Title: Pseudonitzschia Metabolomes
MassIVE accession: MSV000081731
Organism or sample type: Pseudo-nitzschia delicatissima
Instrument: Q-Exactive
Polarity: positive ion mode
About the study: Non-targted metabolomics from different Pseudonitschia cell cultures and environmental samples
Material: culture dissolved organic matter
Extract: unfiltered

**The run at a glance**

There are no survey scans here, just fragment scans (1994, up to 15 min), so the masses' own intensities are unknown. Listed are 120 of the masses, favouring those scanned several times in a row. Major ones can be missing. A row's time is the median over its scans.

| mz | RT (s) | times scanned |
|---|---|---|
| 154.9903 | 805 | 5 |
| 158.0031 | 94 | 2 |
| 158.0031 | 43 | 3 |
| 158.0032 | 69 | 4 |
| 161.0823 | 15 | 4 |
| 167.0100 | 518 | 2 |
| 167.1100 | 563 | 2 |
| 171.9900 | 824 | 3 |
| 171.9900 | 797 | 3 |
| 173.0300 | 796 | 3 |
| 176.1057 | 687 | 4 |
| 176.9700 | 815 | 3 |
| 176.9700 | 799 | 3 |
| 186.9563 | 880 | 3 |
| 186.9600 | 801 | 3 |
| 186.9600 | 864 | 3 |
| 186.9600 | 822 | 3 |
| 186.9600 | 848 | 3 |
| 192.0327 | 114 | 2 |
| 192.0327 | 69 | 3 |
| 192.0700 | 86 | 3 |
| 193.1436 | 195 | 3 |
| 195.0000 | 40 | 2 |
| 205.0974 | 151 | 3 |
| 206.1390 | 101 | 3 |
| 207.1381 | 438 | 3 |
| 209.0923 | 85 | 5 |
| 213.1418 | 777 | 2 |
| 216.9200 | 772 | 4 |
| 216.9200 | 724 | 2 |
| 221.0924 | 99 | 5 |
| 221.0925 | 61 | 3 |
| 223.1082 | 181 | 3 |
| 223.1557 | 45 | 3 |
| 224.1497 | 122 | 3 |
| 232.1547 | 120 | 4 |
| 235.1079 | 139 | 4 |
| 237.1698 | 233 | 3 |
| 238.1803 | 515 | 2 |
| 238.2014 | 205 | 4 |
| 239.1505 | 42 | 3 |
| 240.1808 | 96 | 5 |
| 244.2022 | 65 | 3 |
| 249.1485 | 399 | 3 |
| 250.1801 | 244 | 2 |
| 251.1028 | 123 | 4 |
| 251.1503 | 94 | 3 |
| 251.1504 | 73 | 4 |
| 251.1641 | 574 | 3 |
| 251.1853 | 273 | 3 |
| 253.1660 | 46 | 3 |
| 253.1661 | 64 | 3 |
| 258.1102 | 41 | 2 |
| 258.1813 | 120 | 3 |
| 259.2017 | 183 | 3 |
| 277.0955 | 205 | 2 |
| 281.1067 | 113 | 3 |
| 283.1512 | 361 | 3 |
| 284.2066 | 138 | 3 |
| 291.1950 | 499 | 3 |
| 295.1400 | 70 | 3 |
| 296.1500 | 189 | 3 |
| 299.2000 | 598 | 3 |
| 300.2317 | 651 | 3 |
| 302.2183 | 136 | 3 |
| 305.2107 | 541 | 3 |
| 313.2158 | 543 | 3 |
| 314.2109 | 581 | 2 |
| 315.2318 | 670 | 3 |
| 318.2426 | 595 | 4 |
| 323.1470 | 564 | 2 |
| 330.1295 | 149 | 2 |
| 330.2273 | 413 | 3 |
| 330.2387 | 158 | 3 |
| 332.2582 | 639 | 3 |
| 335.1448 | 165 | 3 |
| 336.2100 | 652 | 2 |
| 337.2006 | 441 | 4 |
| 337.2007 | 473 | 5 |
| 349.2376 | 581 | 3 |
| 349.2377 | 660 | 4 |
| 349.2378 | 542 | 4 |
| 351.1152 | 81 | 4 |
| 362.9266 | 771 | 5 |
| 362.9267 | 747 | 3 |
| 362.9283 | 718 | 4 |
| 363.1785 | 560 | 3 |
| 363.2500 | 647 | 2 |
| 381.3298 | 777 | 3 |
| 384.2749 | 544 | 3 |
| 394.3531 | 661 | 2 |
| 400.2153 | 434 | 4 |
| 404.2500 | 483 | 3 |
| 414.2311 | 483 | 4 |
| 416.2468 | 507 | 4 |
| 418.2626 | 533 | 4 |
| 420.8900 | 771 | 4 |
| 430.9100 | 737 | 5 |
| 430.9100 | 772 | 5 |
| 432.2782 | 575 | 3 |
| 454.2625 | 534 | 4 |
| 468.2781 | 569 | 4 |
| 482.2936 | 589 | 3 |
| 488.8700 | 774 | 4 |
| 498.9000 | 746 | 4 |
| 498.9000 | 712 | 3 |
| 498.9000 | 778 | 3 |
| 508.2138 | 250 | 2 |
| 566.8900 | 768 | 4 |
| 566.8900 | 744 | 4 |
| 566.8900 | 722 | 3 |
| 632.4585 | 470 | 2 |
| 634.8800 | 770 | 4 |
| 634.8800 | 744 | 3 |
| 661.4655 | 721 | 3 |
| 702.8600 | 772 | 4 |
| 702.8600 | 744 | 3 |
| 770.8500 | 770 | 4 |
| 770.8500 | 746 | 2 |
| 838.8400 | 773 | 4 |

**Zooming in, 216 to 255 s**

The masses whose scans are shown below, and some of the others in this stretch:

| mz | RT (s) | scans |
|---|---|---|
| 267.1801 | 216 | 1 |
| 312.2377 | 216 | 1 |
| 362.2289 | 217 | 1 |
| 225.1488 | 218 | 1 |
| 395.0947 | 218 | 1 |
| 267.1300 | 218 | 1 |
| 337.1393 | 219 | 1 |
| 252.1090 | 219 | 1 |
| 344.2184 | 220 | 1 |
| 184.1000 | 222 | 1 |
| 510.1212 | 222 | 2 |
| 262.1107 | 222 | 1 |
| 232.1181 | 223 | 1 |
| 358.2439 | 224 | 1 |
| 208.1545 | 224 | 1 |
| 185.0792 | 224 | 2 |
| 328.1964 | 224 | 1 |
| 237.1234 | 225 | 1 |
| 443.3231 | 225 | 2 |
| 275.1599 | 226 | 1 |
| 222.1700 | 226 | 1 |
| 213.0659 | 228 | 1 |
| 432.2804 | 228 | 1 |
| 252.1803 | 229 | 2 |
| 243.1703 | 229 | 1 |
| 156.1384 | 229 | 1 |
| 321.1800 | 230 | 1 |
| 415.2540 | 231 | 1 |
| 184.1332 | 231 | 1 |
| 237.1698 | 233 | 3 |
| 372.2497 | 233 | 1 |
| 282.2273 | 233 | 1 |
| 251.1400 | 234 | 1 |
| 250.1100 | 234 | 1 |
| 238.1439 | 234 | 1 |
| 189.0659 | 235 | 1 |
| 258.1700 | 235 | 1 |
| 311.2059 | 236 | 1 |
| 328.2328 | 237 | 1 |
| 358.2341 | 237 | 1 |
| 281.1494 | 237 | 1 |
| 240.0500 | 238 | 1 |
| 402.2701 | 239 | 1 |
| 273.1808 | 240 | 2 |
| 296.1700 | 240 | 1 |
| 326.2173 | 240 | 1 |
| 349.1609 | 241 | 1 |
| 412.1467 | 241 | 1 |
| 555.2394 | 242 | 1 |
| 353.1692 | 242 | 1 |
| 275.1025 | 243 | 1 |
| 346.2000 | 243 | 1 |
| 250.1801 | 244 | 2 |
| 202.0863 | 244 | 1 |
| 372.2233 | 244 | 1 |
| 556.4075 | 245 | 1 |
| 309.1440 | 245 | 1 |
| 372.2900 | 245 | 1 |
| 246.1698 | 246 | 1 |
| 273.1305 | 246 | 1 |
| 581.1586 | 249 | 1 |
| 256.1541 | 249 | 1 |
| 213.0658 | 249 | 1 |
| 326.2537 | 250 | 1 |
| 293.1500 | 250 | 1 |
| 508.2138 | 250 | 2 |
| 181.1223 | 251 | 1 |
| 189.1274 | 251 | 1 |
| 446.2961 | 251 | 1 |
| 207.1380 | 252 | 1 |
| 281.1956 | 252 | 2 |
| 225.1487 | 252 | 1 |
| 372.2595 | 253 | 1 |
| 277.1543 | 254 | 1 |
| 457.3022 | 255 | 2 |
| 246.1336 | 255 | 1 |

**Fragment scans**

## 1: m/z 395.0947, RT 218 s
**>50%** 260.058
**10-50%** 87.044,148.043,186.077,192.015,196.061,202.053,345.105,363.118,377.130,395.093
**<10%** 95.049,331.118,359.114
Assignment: Mass differences fit C8H13NO5 to 192.015. Low-mass fragments fit 95.049 C6H7O+, 87.044 C4H7O2+.

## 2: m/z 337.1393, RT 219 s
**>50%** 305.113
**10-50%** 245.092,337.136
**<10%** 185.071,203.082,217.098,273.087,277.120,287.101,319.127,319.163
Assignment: Tentative composition C16H21N2O6+. Confidence 0.81.
Peaks:
- 245.092 C13H13N2O3+ (loss of C3H8O3)
- 273.087 C14H13N2O4+
- 277.120 C14H17N2O4+ (loss of C2H4O2)
- 305.113 C15H17N2O5+ (loss of CH4O)
- 337.136 precursor

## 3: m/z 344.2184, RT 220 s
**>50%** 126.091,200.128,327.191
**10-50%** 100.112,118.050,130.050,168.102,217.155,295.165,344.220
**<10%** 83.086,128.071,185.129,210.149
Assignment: Likely formula C16H29N3O5 ([M+H]+, ion C16H30N3O5+). Confidence 0.81.
Peaks:
- 83.086 C6H11+
- 100.112 C6H14N+
- 118.050 C4H8NO3+
- 126.091 C7H12NO+
- 128.071 C6H10NO2+
- 130.050 C5H8NO3+
- 168.102 C9H14NO2+
- 200.128 C10H18NO3+
- 210.149 C12H20NO2+
- 217.155 C10H21N2O3+
- 295.165 C15H23N2O4+
- 327.191 C16H27N2O5+ (loss of NH3)
- 344.220 precursor

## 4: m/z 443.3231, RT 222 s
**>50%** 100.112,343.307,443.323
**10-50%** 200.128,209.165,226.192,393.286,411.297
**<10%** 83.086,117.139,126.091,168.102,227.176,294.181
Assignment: Likely formula C22H42N4O5 ([M+H]+, ion C22H43N4O5+). Confidence 0.97.
Peaks:
- 83.086 C6H11+
- 100.112 C6H14N+
- 117.139 C6H17N2+
- 126.091 C7H12NO+
- 168.102 C9H14NO2+
- 200.128 C10H18NO3+
- 209.165 C12H21N2O+
- 226.192 C12H24N3O+
- 227.176 C12H23N2O2+
- 343.307 C18H39N4O2+
- 393.286 C21H37N4O3+
- 411.297 C21H39N4O4+ (loss of CH4O)
- 443.323 precursor
Candidates for C22H42N4O5 [M+H]+, with the chance of each:
- COC(=O)CC(=O)NCCCCCCNC(=O)CCCCC(=O)NCCCCCCN (in silico) 16%
- other 84%

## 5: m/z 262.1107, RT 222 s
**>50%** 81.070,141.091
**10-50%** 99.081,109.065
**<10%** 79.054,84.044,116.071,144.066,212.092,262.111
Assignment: Composition C11H20NO4S+; not identified further. Confidence 0.99. Class: Carboxylic acids and derivatives.
Peaks:
- 81.070 C6H9+
- 99.081 C6H11O+
- 109.065 C7H9O+
- 141.091 C8H13O2+
- 144.066 C6H10NO3+
- 262.111 precursor

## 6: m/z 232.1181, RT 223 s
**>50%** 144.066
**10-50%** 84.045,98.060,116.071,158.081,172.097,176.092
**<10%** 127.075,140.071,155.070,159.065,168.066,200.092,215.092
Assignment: Likely formula C10H17NO5 ([M+H]+, ion C10H18NO5+). Confidence 0.98.
Peaks:
- 84.045 C4H6NO+
- 98.060 C5H8NO+
- 116.071 C5H10NO2+
- 127.075 C7H11O2+
- 144.066 C6H10NO3+ (loss of C4H8O2)
- 158.081 C7H12NO3+ (loss of C3H6O2)
- 172.097 C8H14NO3+ (loss of C2H4O2)
- 176.092 C7H14NO4+ (loss of C3H4O)
- 200.092 C9H14NO4+ (loss of CH4O)

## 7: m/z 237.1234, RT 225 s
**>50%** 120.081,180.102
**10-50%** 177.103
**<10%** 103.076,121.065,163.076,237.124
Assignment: Likely methyl (2S)-2-[(2-aminoacetyl)amino]-3-phenylpropanoate, COC(=O)C(Cc1ccccc1)NC(=O)CN or a close isomer (C12H16N2O3, [M+H]+). Confidence 0.75.
Peaks:
- 120.081 C8H10N+
- 163.076 C10H11O2+ (loss of C2H6N2O)
- 177.103 C10H13N2O+ (loss of C2H4O2)
- 180.102 C10H14NO2+ (loss of C2H3NO)
- 237.124 precursor

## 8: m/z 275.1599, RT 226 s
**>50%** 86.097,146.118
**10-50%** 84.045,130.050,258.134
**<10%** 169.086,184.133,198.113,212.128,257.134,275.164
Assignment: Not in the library, but it fragments like gamma-Glutamylleucine (CC(C)CC(N=C(O)CCC(N)C(=O)O)C(=O)O) offset by +14.0157 = +CH2. Likely C12H22N2O5, observed as [M+H]+. Likely change: one more CH2 (methylated form or homolog).
Peaks:
- 84.045 C4H6NO+
- 86.097 C5H12N+
- 130.050 C5H8NO3+
- 146.118 C7H16NO2+
- 169.086 C9H13O3+
- 184.133 C10H18NO2+ (loss of C2H5NO3)
- 198.113 C10H16NO3+ (loss of C2H7NO2)
- 212.128 C11H18NO3+ (loss of CH5NO2)
- 258.134 C12H20NO5+ (loss of NH3)
- 275.164 precursor

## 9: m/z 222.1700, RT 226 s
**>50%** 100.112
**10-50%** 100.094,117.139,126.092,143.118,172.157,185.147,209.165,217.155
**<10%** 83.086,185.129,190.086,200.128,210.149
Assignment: Likely formula C10H23NO4 ([M+H]+, ion C10H24NO4+). Much of the strong signal is not assigned to this ion.

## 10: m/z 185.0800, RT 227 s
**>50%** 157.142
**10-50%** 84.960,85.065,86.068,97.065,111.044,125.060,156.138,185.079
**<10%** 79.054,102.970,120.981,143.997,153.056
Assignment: Tentative composition C9H13O4+. This scan alone may not settle the call. Much of the strong signal is not assigned to this ion.

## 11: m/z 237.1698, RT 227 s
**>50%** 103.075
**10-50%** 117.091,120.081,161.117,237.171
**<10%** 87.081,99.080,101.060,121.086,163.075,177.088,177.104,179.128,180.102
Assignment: Candidate ion formulas, none certain: C11H25O5+ 0.41. Low-mass fragments fit 161.117 C8H17O3+, 121.086 C5H13O3+, 120.081 C8H10N+, 117.091 C6H13O2+, 103.075 C5H11O2+.

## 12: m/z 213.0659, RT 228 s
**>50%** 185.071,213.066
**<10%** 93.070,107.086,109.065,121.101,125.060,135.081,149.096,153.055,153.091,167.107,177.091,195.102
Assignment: Likely formula C12H8N2O2 ([M+H]+, ion C12H9N2O2+). Confidence 0.99.
Peaks:
- 185.071 C11H9N2O+ (loss of CO)
- 213.066 precursor
Candidates for C12H8N2O2 [M+H]+, with the chance of each:
- 9H-pyrido[3,4-b]indole-3-carboxylic acid, O=C(O)c1cc2c(cn1)[nH]c1ccccc12 22%
- other 78%

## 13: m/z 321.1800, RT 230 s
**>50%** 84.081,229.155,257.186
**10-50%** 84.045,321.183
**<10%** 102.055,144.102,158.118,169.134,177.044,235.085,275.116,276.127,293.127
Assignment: Candidate ion formulas, none certain: C17H25N2O4+ 0.12. Low-mass fragments fit 169.134 C9H17N2O+, 102.055 C4H8NO2+, 84.081 C5H10N+, 84.045 C4H6NO+.

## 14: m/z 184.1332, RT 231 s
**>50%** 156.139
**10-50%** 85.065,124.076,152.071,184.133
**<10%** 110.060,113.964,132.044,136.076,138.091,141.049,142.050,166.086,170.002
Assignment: Composition C10H18NO2+; not identified further. Confidence 1.00.
Peaks:
- 85.065 C5H9O+ (loss of C5H9NO)
- 110.060 C6H8NO+ (loss of C4H10O)
- 124.076 C7H10NO+ (loss of C3H8O)
- 156.139 C9H18NO+ (loss of CO)
- 184.133 precursor

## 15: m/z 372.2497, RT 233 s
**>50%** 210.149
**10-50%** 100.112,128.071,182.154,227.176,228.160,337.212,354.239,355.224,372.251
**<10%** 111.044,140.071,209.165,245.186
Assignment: Likely formula C18H33N3O5 ([M+H]+, ion C18H34N3O5+). Confidence 0.76.
Peaks:
- 100.112 C6H14N+
- 111.044 C6H7O2+
- 128.071 C6H10NO2+
- 140.071 C7H10NO2+
- 182.154 C11H20NO+
- 209.165 C12H21N2O+
- 210.149 C12H20NO2+
- 227.176 C12H23N2O2+
- 228.160 C12H22NO3+
- 245.186 C12H25N2O3+
- 337.212 C18H29N2O4+ (loss of H2O + NH3)
- 354.239 C18H32N3O4+ (loss of H2O)
- 355.224 C18H31N2O5+ (loss of NH3)
- 372.251 precursor

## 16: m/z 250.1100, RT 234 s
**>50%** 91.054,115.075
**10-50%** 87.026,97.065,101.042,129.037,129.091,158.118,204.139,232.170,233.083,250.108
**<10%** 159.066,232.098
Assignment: Candidate ion formulas, none certain: C10H20NO4S+ 0.87. The first would be C10H19NO4S as [M+H]+. Assuming C10H20NO4S+: fragments: 159.066 C7H11O4+, 158.118 C8H16NO2+, 129.091 C7H13O2+, 129.037 C6H9OS+, 115.075 C6H11O2+, 101.042 C5H9S+, 97.065 C6H9O+, 91.054 C7H7+, 87.026 C4H7S+. Mass differences fit NH3 to 233.083.

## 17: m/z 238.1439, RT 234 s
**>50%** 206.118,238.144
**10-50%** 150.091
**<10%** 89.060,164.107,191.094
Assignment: Composition C13H20NO3+; not identified further. Confidence 0.99.
Peaks:
- 150.091 C9H12NO+ (loss of C4H8O2)
- 206.118 C12H16NO2+ (loss of CH4O)
- 238.144 precursor

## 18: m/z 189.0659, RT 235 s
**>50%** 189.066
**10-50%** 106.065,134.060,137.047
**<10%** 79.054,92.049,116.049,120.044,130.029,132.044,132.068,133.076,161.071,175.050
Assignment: Composition C10H9N2O2+; not identified further. Confidence 1.00.
Peaks:
- 79.054 C6H7+
- 92.049 C6H6N+ (loss of C4H3NO2)
- 106.065 C7H8N+ (loss of C3HNO2)
- 116.049 C8H6N+ (loss of C2H3NO2)
- 120.044 C7H6NO+ (loss of C3H3NO)
- 132.044 C8H6NO+ (loss of C2H3NO)
- 132.068 C8H8N2+•
- 133.076 C8H9N2+ (loss of C2O2)
- 134.060 C8H8NO+ (loss of C2HNO)
- 137.047 C7H7NO2+•
- 161.071 C9H9N2O+ (loss of CO)
- 175.050 C9H7N2O2+ (loss of CH2)
- 189.066 precursor

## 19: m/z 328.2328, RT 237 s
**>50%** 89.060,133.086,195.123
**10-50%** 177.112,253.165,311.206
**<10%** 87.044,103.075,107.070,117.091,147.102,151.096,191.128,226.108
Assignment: Likely formula C14H30O7 ([M+NH4]+, ion C14H34NO7+). Confidence 0.99.
Peaks:
- 87.044 C4H7O2+
- 89.060 C4H9O2+
- 103.075 C5H11O2+
- 107.070 C4H11O3+
- 133.086 C6H13O3+
- 147.102 C7H15O3+
- 151.096 C6H15O4+
- 177.112 C8H17O4+
- 195.123 C8H19O5+
- 253.165 C11H25O6+ (loss of C3H9NO)
- 311.206 C14H31O7+ (loss of NH3)
Candidates for C14H30O7 [M+NH4]+, with the chance of each:
- OCCCOCCOCCOCCOCCOCCCO 10%
- OCCCOCCCOCCOCCOCCOCCO (in silico) 5%
- CC(O)COC(C)COCCOCCOCCOCCO (in silico) 4%
- other 81%

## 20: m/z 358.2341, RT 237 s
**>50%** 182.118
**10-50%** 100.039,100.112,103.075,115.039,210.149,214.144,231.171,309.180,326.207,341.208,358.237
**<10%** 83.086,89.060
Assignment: Likely formula C17H31N3O5 ([M+H]+, ion C17H32N3O5+). Confidence 0.93.
Peaks:
- 83.086 C6H11+
- 100.039 C4H6NO2+
- 100.112 C6H14N+
- 103.075 C5H11O2+
- 115.039 C5H7O3+
- 182.118 C10H16NO2+
- 210.149 C12H20NO2+
- 214.144 C11H20NO3+
- 231.171 C11H23N2O3+
- 309.180 C16H25N2O4+
- 326.207 C16H28N3O4+ (loss of CH4O)
- 341.208 C17H29N2O5+ (loss of NH3)
- 358.237 precursor

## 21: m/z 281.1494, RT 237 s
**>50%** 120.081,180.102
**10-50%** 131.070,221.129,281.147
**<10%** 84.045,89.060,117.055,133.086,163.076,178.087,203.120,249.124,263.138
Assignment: Likely formula C14H20N2O4 ([M+H]+, ion C14H21N2O4+). Confidence 0.96.
Peaks:
- 84.045 C4H6NO+
- 117.055 C5H9O3+
- 120.081 C8H10N+
- 131.070 C6H11O3+
- 163.076 C10H11O2+
- 178.087 C10H12NO2+
- 180.102 C10H14NO2+
- 221.129 C12H17N2O2+ (loss of C2H4O2)
- 281.147 precursor
Candidates for C14H20N2O4 [M+H]+, with the chance of each:
- COC(=O)C(Cc1ccccc1)NC(=O)C(N)C(C)O (in silico) 17%
- other 83%

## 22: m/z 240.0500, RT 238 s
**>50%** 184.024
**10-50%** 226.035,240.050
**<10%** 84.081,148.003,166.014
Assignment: Tentative composition C10H10NO6+. Confidence 0.89.
Peaks:
- 184.024 C7H6NO5+ (loss of C3H4O)
- 226.035 C9H8NO6+ (loss of CH2)
- 240.050 precursor
Candidates for C10H9NO6 [M+H]+, with the chance of each:
- 2,6-bis(methoxycarbonyl)pyridine-4-carboxylic acid, COC(=O)c1cc(C(=O)O)cc(C(=O)OC)n1 41%
- 4,6-bis(methoxycarbonyl)pyridine-2-carboxylic acid, COC(=O)c1cc(C(=O)O)nc(C(=O)OC)c1 5%
- other 54%

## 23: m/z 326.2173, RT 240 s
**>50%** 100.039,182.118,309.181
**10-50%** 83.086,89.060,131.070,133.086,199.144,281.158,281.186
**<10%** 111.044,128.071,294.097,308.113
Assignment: Composition C14H32NO7+; not identified further.

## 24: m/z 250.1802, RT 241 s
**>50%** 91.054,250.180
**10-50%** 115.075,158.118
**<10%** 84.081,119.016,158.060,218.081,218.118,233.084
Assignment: Likely formula C15H24NO2 ([M]+, ion C15H24NO2+). Confidence 0.76.
Peaks:
- 91.054 C7H7+
- 115.075 C6H11O2+
- 158.118 C8H16NO2+ (loss of C7H8)
- 250.180 precursor
Candidates for C15H24NO2 [M]+, with the chance of each:
- COC(=O)CCCC[N+](C)(C)Cc1ccccc1 (in silico) 8%
- C[N+](C)(CCCCCC(=O)O)Cc1ccccc1 (in silico) 3%
- benzyl-dimethyl-(3-propanoyloxypropyl)azanium, CCC(=O)OCCC[N+](C)(C)Cc1ccccc1 3%
- other 86%

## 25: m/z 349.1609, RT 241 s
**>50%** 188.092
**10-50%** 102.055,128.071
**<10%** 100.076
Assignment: Elutes with scan 19, and the two masses fit one molecule, C14H30O7, as [M+NH4]+ there and [M+K]+ here. Without that clue: Likely formula C14H24N2O8 ([M+H]+, ion C14H25N2O8+). Confidence 0.98.
Peaks:
- 100.076 C5H10NO+
- 102.055 C4H8NO2+
- 128.071 C6H10NO2+
- 188.092 C8H14NO4+
Candidates for C14H24N2O8 [M+H]+, with the chance of each:
- O=C(O)CCN(CCC(=O)O)CCN(CCC(=O)O)CCC(=O)O 30%
- COC(=O)CN(CCN(CC(=O)OC)CC(=O)OC)CC(=O)OC 27%
- other 43%

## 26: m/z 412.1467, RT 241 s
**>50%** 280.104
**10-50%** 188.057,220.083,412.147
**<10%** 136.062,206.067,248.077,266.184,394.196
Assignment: Likely formula C16H21N5O8 ([M+H]+, ion C16H22N5O8+). Confidence 0.98.
Peaks:
- 136.062 C5H6N5+
- 188.057 C8H6N5O+
- 220.083 C9H10N5O2+
- 280.104 C11H14N5O4+
- 412.147 precursor
Candidates for C16H21N5O8 [M+H]+, with the chance of each:
- COC(=O)CC(Nc1ncnc2c1ncn2C1OC(CO)C(O)C1O)C(=O)OC (in silico) 17%
- other 83%

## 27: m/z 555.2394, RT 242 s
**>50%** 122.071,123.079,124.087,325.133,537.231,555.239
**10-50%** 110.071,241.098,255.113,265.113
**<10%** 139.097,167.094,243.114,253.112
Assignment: Low-mass fragments fit 139.097 C6H11N4+, 124.087 C6H10N3+, 122.071 C6H8N3+, 110.071 C5H8N3+.

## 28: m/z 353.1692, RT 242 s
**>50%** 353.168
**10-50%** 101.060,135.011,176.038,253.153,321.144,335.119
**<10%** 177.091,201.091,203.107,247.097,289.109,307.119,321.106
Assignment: Tentative composition C15H26N2NaO6+. This scan alone may not settle the call.

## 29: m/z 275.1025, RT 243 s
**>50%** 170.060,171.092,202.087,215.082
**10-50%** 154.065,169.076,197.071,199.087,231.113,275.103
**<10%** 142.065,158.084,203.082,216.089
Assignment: Likely formula C14H14N2O4 ([M+H]+, ion C14H15N2O4+). Confidence 0.81.
Peaks:
- 142.065 C10H8N+
- 154.065 C11H8N+
- 169.076 C11H9N2+
- 170.060 C11H8NO+
- 171.092 C11H11N2+
- 197.071 C12H9N2O+ (loss of C2H6O3)
- 199.087 C12H11N2O+ (loss of C2H4O3)
- 202.087 C12H12NO2+ (loss of C2H3NO2)
- 203.082 C11H11N2O2+ (loss of C3H4O2)
- 215.082 C12H11N2O2+ (loss of C2H4O2)
- 231.113 C13H15N2O2+ (loss of CO2)
- 275.103 precursor

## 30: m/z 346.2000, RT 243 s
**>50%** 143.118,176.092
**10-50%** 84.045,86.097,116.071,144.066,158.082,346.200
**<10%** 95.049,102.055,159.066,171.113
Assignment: Low-mass fragments fit 158.082 C7H12NO3+, 144.066 C6H10NO3+, 143.118 C7H15N2O+, 116.071 C5H10NO2+, 95.049 C6H7O+, 86.097 C5H12N+, 84.045 C4H6NO+.

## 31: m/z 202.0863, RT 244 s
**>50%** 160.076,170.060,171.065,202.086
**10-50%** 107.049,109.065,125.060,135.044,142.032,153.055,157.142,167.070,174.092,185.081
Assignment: Composition C12H12NO2+; not identified further. Confidence 0.99.
Peaks:
- 107.049 C7H7O+ (loss of C5H5NO)
- 109.065 C7H9O+ (loss of C5H3NO)
- 125.060 C7H9O2+ (loss of C5H3N)
- 135.044 C8H7O2+ (loss of C4H5N)
- 160.076 C10H10NO+ (loss of C2H2O)
- 170.060 C11H8NO+ (loss of CH4O)
- 174.092 C11H12NO+ (loss of CO)
- 202.086 precursor

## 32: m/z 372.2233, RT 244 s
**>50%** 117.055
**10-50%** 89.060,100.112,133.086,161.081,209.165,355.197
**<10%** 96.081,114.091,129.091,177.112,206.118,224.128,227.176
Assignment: Composition C15H34NO9+; not identified further. Confidence 1.00.
Peaks:
- 89.060 C4H9O2+
- 117.055 C5H9O3+
- 129.091 C7H13O2+
- 133.086 C6H13O3+
- 161.081 C7H13O4+
- 177.112 C8H17O4+
- 224.128 C12H18NO3+
- 355.197 C15H31O9+ (loss of NH3)

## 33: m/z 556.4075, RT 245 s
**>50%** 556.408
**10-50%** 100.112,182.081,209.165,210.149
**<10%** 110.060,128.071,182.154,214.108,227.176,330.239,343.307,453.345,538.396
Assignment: Likely formula C28H53N5O6 ([M+H]+, ion C28H54N5O6+). Confidence 0.99.
Peaks:
- 100.112 C6H14N+
- 110.060 C6H8NO+
- 128.071 C6H10NO2+
- 182.081 C9H12NO3+
- 182.154 C11H20NO+
- 209.165 C12H21N2O+
- 210.149 C12H20NO2+
- 214.108 C10H16NO4+
- 227.176 C12H23N2O2+
- 330.239 C16H32N3O4+
- 343.307 C18H39N4O2+
- 453.345 C24H45N4O4+
- 538.396 C28H52N5O5+ (loss of H2O)
- 556.408 precursor

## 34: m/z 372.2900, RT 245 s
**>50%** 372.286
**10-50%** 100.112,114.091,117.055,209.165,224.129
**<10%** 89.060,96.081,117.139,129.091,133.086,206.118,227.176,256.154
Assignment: Low-mass fragments fit 133.086 C6H13O3+, 129.091 C7H13O2+, 117.139 C6H17N2+, 117.055 C5H9O3+, 114.091 C6H12NO+, 100.112 C6H14N+, 96.081 C6H10N+, 89.060 C4H9O2+.

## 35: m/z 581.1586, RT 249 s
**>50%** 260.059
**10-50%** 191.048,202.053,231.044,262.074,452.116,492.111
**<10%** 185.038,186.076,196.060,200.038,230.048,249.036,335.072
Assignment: Candidate ion formulas, none certain: C29H29N2O9S+ 0.20. Mass differences fit C5H7NO3 to 452.116.

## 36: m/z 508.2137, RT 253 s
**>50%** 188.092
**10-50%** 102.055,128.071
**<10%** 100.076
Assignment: Candidate ion formulas, none certain: C20H34N3O12+ 0.45. Low-mass fragments fit 128.071 C6H10NO2+, 102.055 C4H8NO2+, 100.076 C5H10NO+.

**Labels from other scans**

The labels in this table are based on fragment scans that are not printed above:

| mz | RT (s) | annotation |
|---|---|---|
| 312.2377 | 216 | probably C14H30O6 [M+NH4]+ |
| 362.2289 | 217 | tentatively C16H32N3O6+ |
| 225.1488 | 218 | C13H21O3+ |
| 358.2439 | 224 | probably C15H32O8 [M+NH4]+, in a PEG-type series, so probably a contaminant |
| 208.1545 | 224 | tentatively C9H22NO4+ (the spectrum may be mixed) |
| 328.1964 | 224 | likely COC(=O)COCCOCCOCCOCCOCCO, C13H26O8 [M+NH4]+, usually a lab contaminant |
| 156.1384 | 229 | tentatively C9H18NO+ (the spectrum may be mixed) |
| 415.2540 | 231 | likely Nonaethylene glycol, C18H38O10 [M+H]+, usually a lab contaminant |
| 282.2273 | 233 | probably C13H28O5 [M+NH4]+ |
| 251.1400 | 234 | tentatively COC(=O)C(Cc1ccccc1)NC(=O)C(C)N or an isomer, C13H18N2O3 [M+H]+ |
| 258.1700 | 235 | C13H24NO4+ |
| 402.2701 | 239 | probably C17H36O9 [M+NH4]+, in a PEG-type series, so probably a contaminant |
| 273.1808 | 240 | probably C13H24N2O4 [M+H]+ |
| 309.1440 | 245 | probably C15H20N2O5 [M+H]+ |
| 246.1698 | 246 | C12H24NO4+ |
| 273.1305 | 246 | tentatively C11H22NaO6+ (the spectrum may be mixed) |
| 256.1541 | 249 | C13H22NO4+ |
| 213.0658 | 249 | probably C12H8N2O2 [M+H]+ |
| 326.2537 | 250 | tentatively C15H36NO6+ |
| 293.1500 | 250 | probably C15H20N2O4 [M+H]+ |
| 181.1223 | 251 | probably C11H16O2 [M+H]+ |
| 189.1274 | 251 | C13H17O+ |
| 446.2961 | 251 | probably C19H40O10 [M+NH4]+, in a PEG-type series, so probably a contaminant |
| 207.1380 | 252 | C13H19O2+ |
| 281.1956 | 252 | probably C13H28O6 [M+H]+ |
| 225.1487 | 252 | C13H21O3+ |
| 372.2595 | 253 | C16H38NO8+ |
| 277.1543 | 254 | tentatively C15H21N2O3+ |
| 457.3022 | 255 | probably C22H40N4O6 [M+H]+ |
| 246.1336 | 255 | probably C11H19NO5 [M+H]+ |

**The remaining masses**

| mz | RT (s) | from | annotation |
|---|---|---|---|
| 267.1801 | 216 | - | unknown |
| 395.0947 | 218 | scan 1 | unknown |
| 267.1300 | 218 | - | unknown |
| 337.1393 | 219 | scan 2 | tentatively C16H21N2O6+ |
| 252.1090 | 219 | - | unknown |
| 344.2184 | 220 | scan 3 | probably C16H29N3O5 [M+H]+ |
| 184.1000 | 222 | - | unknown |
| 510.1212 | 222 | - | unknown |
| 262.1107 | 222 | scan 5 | C11H20NO4S+ |
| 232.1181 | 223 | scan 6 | probably C10H17NO5 [M+H]+ |
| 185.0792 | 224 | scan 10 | tentatively C9H13O4+ (the spectrum may be mixed) |
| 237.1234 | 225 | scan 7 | likely methyl (2S)-2-[(2-aminoacetyl)amino]-3-phenylpropanoate or an isomer, C12H16N2O3 [M+H]+ |
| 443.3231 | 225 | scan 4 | probably C22H42N4O5 [M+H]+ |
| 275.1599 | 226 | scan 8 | probably C12H22N2O5 [M+H]+ |
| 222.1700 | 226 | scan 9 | probably C10H23NO4 [M+H]+ (the spectrum may be mixed) |
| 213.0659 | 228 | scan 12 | probably C12H8N2O2 [M+H]+ |
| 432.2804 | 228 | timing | probably [M+NH4]+ of the molecule that gives 415.2540 (likely Nonaethylene glycol), usually a lab contaminant |
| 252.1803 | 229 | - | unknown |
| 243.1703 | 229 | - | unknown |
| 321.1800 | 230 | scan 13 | unknown |
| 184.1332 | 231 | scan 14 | C10H18NO2+ |
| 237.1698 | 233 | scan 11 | unknown |
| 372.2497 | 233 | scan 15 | probably C18H33N3O5 [M+H]+ |
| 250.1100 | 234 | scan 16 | unknown |
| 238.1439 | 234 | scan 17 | C13H20NO3+ |
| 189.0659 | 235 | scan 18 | C10H9N2O2+ |
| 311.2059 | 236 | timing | probably [M+H]+ of the molecule that gives 328.2328 (C14H30O7) |
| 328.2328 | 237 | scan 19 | probably C14H30O7 [M+NH4]+ |
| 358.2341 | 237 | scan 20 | probably C17H31N3O5 [M+H]+ |
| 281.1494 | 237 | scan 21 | probably C14H20N2O4 [M+H]+ |
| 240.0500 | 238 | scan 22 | tentatively C10H10NO6+ |
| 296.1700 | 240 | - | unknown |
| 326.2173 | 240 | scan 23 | probably C14H32NO7+ |
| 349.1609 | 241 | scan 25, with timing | probably C14H24N2O8 [M+H]+, though it may just be [M+K]+ of the molecule that gives 328.2328 (C14H30O7) |
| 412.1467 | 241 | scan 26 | probably C16H21N5O8 [M+H]+ |
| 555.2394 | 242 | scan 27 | unknown |
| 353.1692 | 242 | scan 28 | tentatively C15H26N2NaO6+ |
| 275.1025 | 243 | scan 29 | probably C14H14N2O4 [M+H]+ |
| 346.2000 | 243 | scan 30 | unknown |
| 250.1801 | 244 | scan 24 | probably C15H24NO2 [M]+ |
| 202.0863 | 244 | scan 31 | C12H12NO2+ |
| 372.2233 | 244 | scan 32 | C15H34NO9+ |
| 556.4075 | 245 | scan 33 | probably C28H53N5O6 [M+H]+ |
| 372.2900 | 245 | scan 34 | unknown |
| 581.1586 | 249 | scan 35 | unknown |
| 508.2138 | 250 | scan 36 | unknown |

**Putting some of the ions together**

- At 231 s, 2 masses probably come from one molecule, likely Nonaethylene glycol (C18H38O10), usually a lab contaminant: 415.2540 [M+H]+ and 432.2804 [M+NH4]+.
- At 237 s, 2 masses probably come from one molecule, C14H30O7: 328.2328 [M+NH4]+ and 311.2059 [M+H]+.